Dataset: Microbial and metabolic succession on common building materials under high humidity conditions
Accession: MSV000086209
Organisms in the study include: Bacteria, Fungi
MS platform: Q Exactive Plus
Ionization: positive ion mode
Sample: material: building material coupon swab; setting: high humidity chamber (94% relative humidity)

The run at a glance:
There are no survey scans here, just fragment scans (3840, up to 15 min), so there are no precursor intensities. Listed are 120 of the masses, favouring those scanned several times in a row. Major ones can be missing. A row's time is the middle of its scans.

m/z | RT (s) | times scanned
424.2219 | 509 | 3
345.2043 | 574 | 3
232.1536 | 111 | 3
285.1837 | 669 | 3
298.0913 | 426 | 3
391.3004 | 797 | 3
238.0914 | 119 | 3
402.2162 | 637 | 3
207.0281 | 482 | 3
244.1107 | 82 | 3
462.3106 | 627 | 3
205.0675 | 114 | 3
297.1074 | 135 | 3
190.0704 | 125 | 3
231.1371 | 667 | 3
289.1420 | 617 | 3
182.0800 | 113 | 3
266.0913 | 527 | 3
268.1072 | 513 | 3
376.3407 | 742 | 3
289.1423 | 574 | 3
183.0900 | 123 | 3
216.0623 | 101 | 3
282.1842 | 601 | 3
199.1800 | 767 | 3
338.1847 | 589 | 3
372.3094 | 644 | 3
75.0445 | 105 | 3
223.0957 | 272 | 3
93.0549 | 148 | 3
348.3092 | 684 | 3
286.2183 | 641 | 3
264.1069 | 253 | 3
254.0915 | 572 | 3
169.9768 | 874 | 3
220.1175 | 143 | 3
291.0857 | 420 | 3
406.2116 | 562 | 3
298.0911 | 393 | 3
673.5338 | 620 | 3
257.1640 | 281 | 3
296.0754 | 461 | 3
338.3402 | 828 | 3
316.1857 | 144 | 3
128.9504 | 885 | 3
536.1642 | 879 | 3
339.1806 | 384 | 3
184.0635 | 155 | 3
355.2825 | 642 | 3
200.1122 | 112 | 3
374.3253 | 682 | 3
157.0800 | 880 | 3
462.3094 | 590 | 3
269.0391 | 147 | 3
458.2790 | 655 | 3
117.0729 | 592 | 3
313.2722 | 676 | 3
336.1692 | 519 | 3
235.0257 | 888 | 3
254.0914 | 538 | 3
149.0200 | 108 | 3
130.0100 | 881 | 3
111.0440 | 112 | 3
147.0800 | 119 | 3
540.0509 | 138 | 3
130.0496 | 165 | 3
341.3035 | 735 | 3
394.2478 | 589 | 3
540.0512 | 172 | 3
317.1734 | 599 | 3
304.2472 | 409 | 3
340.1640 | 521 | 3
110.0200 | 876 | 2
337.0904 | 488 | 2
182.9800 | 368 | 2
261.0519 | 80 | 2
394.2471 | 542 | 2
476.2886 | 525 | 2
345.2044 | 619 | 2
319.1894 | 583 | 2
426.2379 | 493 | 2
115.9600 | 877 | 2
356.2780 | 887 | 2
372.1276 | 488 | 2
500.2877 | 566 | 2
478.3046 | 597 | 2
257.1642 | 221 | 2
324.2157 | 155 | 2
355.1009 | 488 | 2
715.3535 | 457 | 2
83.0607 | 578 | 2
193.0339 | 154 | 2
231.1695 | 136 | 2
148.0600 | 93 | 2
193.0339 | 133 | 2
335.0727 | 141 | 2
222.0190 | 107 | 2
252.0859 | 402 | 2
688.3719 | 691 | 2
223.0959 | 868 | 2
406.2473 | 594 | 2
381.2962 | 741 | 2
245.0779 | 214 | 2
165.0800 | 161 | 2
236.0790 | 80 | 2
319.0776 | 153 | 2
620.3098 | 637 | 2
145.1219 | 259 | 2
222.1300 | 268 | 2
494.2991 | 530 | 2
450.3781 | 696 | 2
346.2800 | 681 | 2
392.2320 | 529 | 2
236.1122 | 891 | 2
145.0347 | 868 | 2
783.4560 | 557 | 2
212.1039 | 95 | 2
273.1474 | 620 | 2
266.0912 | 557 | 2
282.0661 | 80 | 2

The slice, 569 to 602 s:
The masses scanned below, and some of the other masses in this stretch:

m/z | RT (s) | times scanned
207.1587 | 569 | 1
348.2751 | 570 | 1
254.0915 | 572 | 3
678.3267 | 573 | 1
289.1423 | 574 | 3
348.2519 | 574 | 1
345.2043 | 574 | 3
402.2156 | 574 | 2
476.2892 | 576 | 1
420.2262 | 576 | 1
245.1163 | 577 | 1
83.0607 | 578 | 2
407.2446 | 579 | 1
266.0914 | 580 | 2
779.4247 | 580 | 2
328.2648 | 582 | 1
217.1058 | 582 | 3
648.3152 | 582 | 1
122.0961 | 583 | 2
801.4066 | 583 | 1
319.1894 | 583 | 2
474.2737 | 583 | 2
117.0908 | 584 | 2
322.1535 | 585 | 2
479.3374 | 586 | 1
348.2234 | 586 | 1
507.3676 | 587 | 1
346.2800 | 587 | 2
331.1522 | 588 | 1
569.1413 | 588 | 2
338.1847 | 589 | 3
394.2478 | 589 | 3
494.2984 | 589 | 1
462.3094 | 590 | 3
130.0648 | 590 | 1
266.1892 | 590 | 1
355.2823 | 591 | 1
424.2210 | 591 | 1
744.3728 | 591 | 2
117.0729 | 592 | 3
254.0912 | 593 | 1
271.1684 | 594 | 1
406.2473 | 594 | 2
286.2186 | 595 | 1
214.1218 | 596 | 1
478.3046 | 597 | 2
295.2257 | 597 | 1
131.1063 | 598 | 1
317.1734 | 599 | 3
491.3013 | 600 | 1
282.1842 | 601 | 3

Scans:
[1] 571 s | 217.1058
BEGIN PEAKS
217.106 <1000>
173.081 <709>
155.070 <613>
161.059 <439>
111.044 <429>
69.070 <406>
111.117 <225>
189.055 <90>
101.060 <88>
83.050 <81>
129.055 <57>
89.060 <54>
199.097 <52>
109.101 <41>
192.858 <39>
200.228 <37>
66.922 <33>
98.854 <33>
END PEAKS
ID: [M+H]+ of C10H16O5; best candidate, uncertain: Lactone G (AA-DEG), O=C1CCCCC(=O)OCCOCCO1.
Peaks: 69.070 C5H9+ (loss of C5H8O5); 83.050 C5H7O+ (loss of C5H10O4); 89.060 C4H9O2+ (loss of C6H8O3); 101.060 C5H9O2+ (loss of C5H8O3); 109.101 C8H13+ (loss of C2H4O5); 111.044 C6H7O2+ (loss of C4H10O3); 111.117 C8H15+ (loss of C2H2O5); 129.055 C6H9O3+ (loss of C4H8O2); 155.070 C8H11O3+ (loss of C2H6O2); 173.081 C8H13O4+ (loss of C2H4O); 199.097 C10H15O4+ (loss of H2O); 217.106 C10H17O5+ (precursor)
Chance of each structure: Lactone G (AA-DEG), O=C1CCCCC(=O)OCCOCCO1 as [M+H]+ 66%; bis(2-hydroxyethyl) hexanedioate, O=C(CCCCC(=O)OCCO)OCCO as [M+H-H2O]+ 7%; 6-[2-(2-hydroxyethoxy)ethoxy]-6-oxohexanoic acid, O=C(O)CCCCC(=O)OCCOCCO as [M+H-H2O]+ 6%; other 21%

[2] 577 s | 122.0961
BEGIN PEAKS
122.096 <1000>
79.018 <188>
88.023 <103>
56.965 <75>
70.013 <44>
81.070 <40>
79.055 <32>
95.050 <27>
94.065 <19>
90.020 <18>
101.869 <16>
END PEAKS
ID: The ion is C8H12N+. This scan alone may not settle the call.

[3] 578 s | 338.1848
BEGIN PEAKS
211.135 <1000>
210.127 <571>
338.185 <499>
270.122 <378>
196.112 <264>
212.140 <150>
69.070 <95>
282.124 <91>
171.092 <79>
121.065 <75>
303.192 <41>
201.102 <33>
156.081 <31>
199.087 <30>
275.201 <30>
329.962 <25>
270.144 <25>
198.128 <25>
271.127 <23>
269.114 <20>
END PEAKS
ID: Ion C20H24N3O2+, likely [M+H]+ of C20H23N3O2; structure open.
Peaks: 69.070 C5H9+; 121.065 C8H9O+; 171.092 C11H11N2+ (loss of C9H13NO2); 196.112 C14H14N+ (loss of C6H10N2O2); 210.127 C15H16N+ (loss of C5H8N2O2); 211.135 C15H17N+•; 282.124 C16H16N3O2+ (loss of C4H8); 338.185 C20H24N3O2+ (precursor)

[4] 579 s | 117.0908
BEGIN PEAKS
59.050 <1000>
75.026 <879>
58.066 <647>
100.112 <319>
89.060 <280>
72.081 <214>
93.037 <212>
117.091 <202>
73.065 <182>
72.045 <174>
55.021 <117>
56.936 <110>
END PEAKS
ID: Ion formula probably C6H13O2+. May be an in-source fragment. Much of the strong signal is not assigned to this ion.

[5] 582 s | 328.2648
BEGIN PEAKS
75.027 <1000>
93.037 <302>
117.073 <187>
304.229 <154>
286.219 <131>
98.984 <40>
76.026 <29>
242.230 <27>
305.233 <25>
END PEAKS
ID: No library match. Tentative formulas, best first: C19H38NOS+, score 0.26. Precursor loses C3H6 to 286.219.

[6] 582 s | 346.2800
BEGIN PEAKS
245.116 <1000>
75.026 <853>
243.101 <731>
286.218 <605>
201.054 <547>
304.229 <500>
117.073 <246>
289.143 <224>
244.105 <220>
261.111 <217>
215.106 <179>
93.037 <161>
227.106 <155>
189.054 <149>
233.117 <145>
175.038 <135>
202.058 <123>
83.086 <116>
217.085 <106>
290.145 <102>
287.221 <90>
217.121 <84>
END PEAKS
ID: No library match. No formula scored well. By mass alone: 83.086 C6H11+.

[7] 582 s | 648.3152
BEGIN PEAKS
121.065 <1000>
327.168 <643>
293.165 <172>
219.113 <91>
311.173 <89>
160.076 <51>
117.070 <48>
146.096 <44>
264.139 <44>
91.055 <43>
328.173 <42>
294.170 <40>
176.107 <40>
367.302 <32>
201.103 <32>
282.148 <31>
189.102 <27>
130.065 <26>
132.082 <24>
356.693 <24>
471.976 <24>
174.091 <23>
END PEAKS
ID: Ion C38H42N5O5+, likely [M+H]+ of C38H41N5O5; structure open.
Peaks: 91.055 C7H7+; 117.070 C9H9+; 121.065 C8H9O+; 146.096 C10H12N+; 160.076 C10H10NO+; 219.113 C12H15N2O2+; 264.139 C18H18NO+; 293.165 C19H21N2O+; 327.168 C17H21N5O2+•

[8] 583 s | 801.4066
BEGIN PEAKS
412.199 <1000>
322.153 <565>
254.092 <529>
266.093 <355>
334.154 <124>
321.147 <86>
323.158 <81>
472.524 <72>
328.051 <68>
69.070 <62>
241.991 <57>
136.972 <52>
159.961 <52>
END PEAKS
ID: Ion C48H54N6NaO4+, likely [2M+Na]+ of C24H27N3O2; structure open. This ion alone may not settle the call.
Peaks: 69.070 C5H9+; 254.092 C14H12N3O2+; 322.153 C17H21N3NaO2+

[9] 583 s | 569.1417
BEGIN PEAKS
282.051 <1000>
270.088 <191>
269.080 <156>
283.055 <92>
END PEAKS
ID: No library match. Tentative formulas, best first: C32H25O10+, score 0.59. If right, neutral C32H24O10, [M+H]+.

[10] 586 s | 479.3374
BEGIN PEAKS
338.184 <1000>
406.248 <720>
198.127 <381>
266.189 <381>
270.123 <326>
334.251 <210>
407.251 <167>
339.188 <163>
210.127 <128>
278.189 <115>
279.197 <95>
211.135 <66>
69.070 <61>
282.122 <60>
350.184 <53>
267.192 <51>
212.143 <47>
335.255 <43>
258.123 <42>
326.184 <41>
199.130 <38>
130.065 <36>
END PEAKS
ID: Ion C29H43N4O2+, likely [M+NH4]+ of C29H39N3O2; structure open.
Peaks: 69.070 C5H9+; 198.127 C14H16N+; 210.127 C15H16N+; 212.143 C15H18N+; 258.123 C14H16N3O2+; 266.189 C19H24N+; 270.123 C15H16N3O2+; 278.189 C20H24N+; 406.248 C25H32N3O2+ (loss of C4H11N)
Chance of each structure for C29H39N3O2 [M+NH4]+: echinulin, C=CC(C)(C)c1[nH]c2c(CC=C(C)C)cc(CC=C(C)C)cc2c1CC1N=C(O)C(C)N=C1O 16%; other 84%

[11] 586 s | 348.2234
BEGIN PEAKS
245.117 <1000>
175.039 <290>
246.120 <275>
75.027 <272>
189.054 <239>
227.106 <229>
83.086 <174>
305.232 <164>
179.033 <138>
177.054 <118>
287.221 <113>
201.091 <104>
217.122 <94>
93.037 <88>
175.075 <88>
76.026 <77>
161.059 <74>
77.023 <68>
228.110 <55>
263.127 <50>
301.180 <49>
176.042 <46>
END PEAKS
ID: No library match. No formula scored well. By mass alone: 83.086 C6H11+, 77.023 C2H5O3+.

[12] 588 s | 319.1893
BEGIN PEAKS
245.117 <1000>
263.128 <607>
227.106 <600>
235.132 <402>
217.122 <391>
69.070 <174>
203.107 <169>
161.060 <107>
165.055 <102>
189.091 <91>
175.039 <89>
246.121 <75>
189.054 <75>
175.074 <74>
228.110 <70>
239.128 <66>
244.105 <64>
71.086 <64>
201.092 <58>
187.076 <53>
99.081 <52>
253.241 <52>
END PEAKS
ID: Ion C19H27O4+, likely [M+H]+ of C19H26O4; structure open.
Peaks: 69.070 C5H9+; 71.086 C5H11+; 99.081 C6H11O+; 161.060 C10H9O2+ (loss of C9H18O2); 165.055 C9H9O3+ (loss of C10H18O); 175.039 C10H7O3+ (loss of C9H20O); 175.074 C11H11O2+ (loss of C8H16O2); 187.076 C12H11O2+ (loss of C7H16O2); 189.054 C11H9O3+ (loss of C8H18O); 189.091 C12H13O2+ (loss of C7H14O2); 201.092 C13H13O2+ (loss of C6H14O2); 203.107 C13H15O2+ (loss of C6H12O2); 217.122 C14H17O2+ (loss of C5H10O2); 235.132 C14H19O3+ (loss of C5H8O); 239.128 C13H19O4+ (loss of C6H8); 245.117 C15H17O3+ (loss of C4H10O); 263.128 C15H19O4+ (loss of C4H8)

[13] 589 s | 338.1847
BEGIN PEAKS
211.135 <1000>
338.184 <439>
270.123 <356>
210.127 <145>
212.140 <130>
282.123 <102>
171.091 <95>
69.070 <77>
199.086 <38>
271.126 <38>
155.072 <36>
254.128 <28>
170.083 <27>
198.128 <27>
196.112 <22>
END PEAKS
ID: Ion formula probably C20H24N3O2+.
Peaks: 69.070 C5H9+; 171.091 C11H11N2+ (loss of C9H13NO2); 210.127 C15H16N+ (loss of C5H8N2O2); 211.135 C15H17N+•; 270.123 C15H16N3O2+ (loss of C5H8); 282.123 C16H16N3O2+ (loss of C4H8); 338.184 C20H24N3O2+ (precursor)

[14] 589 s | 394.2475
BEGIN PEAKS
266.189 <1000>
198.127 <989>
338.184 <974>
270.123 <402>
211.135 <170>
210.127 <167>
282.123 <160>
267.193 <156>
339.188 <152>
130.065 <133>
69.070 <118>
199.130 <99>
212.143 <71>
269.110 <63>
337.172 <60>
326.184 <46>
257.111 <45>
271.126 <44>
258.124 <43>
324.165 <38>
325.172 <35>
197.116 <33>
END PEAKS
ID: Ion C24H32N3O2+, likely [M+H]+ of C24H31N3O2; structure open.
Peaks: 69.070 C5H9+; 130.065 C9H8N+; 198.127 C14H16N+ (loss of C10H16N2O2); 210.127 C15H16N+ (loss of C9H16N2O2); 211.135 C15H17N+•; 212.143 C15H18N+ (loss of C9H14N2O2); 258.124 C14H16N3O2+ (loss of C10H16); 266.189 C19H24N+ (loss of C5H8N2O2); 270.123 C15H16N3O2+ (loss of C9H16); 282.123 C16H16N3O2+ (loss of C8H16)
Chance of each structure for C24H31N3O2 [M+H]+: tardioxopiperazine A, C=CC(C)(C)c1[nH]c2ccc(CC=C(C)C)cc2c1CC1N=C(O)C(C)N=C1O 24%; C=CC(C)(C)c1[nH]c2c(CC=C(C)C)cccc2c1CC1NC(=O)C(C)NC1=O 20%; CC(C)=CCC12CC3C(=O)NC(C)C(=O)N3C1(CC=C(C)C)Nc1ccccc12 5%; CC(C)=CCN1c2ccccc2C2(CC=C(C)C)CC3C(=O)NC(C)C(=O)N3C12 4%; other 47%

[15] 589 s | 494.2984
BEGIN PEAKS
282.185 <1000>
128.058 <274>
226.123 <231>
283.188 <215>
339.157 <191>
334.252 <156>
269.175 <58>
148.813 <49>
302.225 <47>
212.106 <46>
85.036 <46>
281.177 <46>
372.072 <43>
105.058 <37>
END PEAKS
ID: Ion C29H40N3O4+, likely [M+H]+ of C29H39N3O4; structure open.
Peaks: 212.106 C14H14NO+; 226.123 C15H16NO+; 269.175 C15H25O4+; 282.185 C19H24NO+; 334.252 C24H32N+ (loss of C5H8N2O4); 339.157 C19H21N3O3+•
Chance of each structure for C29H39N3O4 [M+H]+: C=CC(C)(C)C(=O)Nc1c(CC=C(C)C)cc(CC=C(C)C)cc1C(=O)CC1NC(=O)C(C)NC1=O 16%; other 84%

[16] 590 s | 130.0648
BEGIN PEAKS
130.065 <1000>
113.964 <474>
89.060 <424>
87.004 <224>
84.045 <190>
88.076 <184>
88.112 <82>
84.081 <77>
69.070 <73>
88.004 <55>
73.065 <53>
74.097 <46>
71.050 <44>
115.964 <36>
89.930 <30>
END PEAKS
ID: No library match. No formula scored well. By mass alone: 89.060 C4H9O2+, 73.065 C4H9O+, 71.050 C4H7O+, 69.070 C5H9+. Often a marker: 89.060 (polyethylene glycol unit); isomers are possible.

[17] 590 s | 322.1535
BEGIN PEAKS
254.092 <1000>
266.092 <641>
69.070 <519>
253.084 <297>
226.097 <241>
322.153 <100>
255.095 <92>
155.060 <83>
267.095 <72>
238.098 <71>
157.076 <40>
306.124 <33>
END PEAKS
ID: [M+H]+ of C19H19N3O2; best candidate, uncertain: C=CC(C)(C)c1[nH]c2ccccc2c1C=c1nc(O)c(=C)[nH]c1=O.
Peaks: 69.070 C5H9+; 155.060 C10H7N2+ (loss of C9H13NO2); 226.097 C13H12N3O+ (loss of C6H8O); 238.098 C14H12N3O+ (loss of C5H8O); 253.084 C14H11N3O2+•; 254.092 C14H12N3O2+ (loss of C5H8); 266.092 C15H12N3O2+ (loss of C4H8); 322.153 C19H20N3O2+ (precursor)
Chance of each structure for C19H19N3O2 [M+H]+: C=CC(C)(C)c1[nH]c2ccccc2c1C=c1nc(O)c(=C)[nH]c1=O 70%; other 30%

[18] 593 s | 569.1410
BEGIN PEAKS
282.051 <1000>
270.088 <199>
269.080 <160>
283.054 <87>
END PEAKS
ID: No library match. Tentative formulas, best first: C32H25O10+, score 0.22.

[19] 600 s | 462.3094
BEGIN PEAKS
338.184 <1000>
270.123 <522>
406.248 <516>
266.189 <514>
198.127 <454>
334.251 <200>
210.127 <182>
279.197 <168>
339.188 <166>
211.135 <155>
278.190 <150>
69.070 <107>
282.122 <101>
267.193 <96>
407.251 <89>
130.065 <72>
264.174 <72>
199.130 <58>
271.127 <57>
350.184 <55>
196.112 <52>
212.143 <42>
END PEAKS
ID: This mass peaks at the same time as that of scan 10, and the two masses fit one molecule, C29H39N3O2, as [M+NH4]+ there and [M+H]+ here. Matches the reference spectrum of echinulin. Formula C29H39N3O2, ion [M+H]+, structure C=CC(C)(C)c1[nH]c2c(CC=C(C)C)cc(CC=C(C)C)cc2c1CC1NC(=O)C(C)NC1=O.
Peaks: 130.065 C9H8N+ indolylmethyl (quinolinium); 196.112 C14H14N+; 198.127 C14H16N+; 210.127 C15H16N+; 211.135 C15H17N+•; 212.143 C15H18N+; 264.174 C19H22N+ (loss of C10H18N2O2); 266.189 C19H24N+ (loss of C10H16N2O2); 270.123 C15H16N3O2+ (loss of C14H24); 278.190 C20H24N+ (loss of C9H16N2O2); 279.197 C20H25N+•; 282.122 C16H16N3O2+ (loss of C13H24); 406.248 C25H32N3O2+ (loss of C4H8)

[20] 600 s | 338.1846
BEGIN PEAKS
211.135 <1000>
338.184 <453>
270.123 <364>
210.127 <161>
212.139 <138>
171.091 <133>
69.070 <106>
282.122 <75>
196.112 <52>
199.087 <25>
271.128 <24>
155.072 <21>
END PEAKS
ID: Ion C20H24N3O2+, likely [M+H]+ of C20H23N3O2; structure open.
Peaks: 69.070 C5H9+; 171.091 C11H11N2+ (loss of C9H13NO2); 196.112 C14H14N+ (loss of C6H10N2O2); 210.127 C15H16N+ (loss of C5H8N2O2); 211.135 C15H17N+•; 270.123 C15H16N3O2+ (loss of C5H8); 338.184 C20H24N3O2+ (precursor)

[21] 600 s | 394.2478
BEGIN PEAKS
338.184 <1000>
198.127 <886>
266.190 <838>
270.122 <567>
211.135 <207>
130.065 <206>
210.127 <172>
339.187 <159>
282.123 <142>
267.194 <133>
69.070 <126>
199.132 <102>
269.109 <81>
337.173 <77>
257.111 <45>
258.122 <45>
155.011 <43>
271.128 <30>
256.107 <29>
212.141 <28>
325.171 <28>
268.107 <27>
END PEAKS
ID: Ion C24H32N3O2+, likely [M+H]+ of C24H31N3O2; structure open. Likely class: Carboxylic acids and derivatives.
Peaks: 69.070 C5H9+; 130.065 C9H8N+; 198.127 C14H16N+ (loss of C10H16N2O2); 210.127 C15H16N+ (loss of C9H16N2O2); 211.135 C15H17N+•; 258.122 C14H16N3O2+ (loss of C10H16); 266.190 C19H24N+ (loss of C5H8N2O2); 270.122 C15H16N3O2+ (loss of C9H16); 282.123 C16H16N3O2+ (loss of C8H16)
Chance of each structure for C24H31N3O2 [M+H]+: tardioxopiperazine A, C=CC(C)(C)c1[nH]c2ccc(CC=C(C)C)cc2c1CC1N=C(O)C(C)N=C1O 24%; C=CC(C)(C)c1[nH]c2c(CC=C(C)C)cccc2c1CC1NC(=O)C(C)NC1=O 20%; CC(C)=CCC12CC3C(=O)NC(C)C(=O)N3C1(CC=C(C)C)Nc1ccccc12 5%; CC(C)=CCN1c2ccccc2C2(CC=C(C)C)CC3C(=O)NC(C)C(=O)N3C12 4%; other 47%

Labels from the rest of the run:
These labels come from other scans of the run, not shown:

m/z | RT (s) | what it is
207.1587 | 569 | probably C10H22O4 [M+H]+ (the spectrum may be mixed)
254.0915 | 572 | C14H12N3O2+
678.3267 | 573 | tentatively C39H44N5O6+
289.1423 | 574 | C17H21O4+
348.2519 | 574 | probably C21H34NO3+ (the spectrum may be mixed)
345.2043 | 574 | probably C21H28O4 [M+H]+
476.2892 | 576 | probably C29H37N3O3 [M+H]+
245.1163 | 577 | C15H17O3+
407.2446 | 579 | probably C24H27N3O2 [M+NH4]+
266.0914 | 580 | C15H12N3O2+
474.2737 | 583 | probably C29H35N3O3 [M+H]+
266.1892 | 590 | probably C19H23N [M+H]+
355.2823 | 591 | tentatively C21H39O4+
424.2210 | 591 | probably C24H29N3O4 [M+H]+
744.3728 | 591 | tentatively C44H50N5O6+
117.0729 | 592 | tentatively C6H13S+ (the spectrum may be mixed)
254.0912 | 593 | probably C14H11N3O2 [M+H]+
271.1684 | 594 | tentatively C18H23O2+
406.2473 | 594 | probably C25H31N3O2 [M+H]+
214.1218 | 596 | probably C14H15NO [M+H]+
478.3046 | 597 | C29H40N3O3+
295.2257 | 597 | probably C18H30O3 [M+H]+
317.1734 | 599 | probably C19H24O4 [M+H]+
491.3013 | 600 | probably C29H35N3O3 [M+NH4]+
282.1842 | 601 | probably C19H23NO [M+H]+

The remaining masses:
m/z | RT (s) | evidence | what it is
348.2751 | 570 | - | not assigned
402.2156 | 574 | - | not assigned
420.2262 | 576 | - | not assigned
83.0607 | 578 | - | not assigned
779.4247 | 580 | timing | probably [2M+H]+ of the molecule that gives 801.4066 (C24H27N3O2)
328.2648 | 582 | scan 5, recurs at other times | not assigned (perhaps background, or a peak's tail)
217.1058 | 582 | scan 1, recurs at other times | tentatively Lactone G (AA-DEG), C10H16O5 [M+H]+, usually a lab contaminant (perhaps background, or a peak's tail)
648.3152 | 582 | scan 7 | probably C38H41N5O5 [M+H]+
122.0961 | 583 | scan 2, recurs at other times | probably C8H12N+ (perhaps background, or a peak's tail)
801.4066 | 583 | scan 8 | probably C24H27N3O2 [2M+Na]+
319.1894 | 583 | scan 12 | probably C19H26O4 [M+H]+
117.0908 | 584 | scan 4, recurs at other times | tentatively C6H13O2+ (the spectrum may be mixed) (perhaps background, or a peak's tail)
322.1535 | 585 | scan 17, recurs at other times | tentatively C=CC(C)(C)c1[nH]c2ccccc2c1C=c1nc(O)c(=C)[nH]c1=O, C19H19N3O2 [M+H]+ (perhaps background, or a peak's tail)
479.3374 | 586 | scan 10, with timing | probably [M+NH4]+ of the molecule that gives 462.3094 (putatively echinulin)
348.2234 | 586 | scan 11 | not assigned
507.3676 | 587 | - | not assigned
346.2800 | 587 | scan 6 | not assigned
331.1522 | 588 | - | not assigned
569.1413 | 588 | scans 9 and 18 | not assigned
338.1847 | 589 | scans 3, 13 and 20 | probably C20H23N3O2 [M+H]+
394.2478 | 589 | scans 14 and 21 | probably C24H31N3O2 [M+H]+
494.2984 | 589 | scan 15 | probably C29H39N3O4 [M+H]+
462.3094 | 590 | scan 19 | putatively echinulin, C29H39N3O2 [M+H]+
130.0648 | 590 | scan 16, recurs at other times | not assigned (perhaps background, or a peak's tail)
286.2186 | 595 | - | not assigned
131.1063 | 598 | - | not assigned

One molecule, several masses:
- At 583 s, 2 masses probably come from one molecule, C24H27N3O2: 801.4066 [2M+Na]+ and 779.4247 [2M+H]+.
- At 590 s, 2 masses probably come from one molecule, putatively echinulin (C29H39N3O2): 462.3094 [M+H]+ and 479.3374 [M+NH4]+.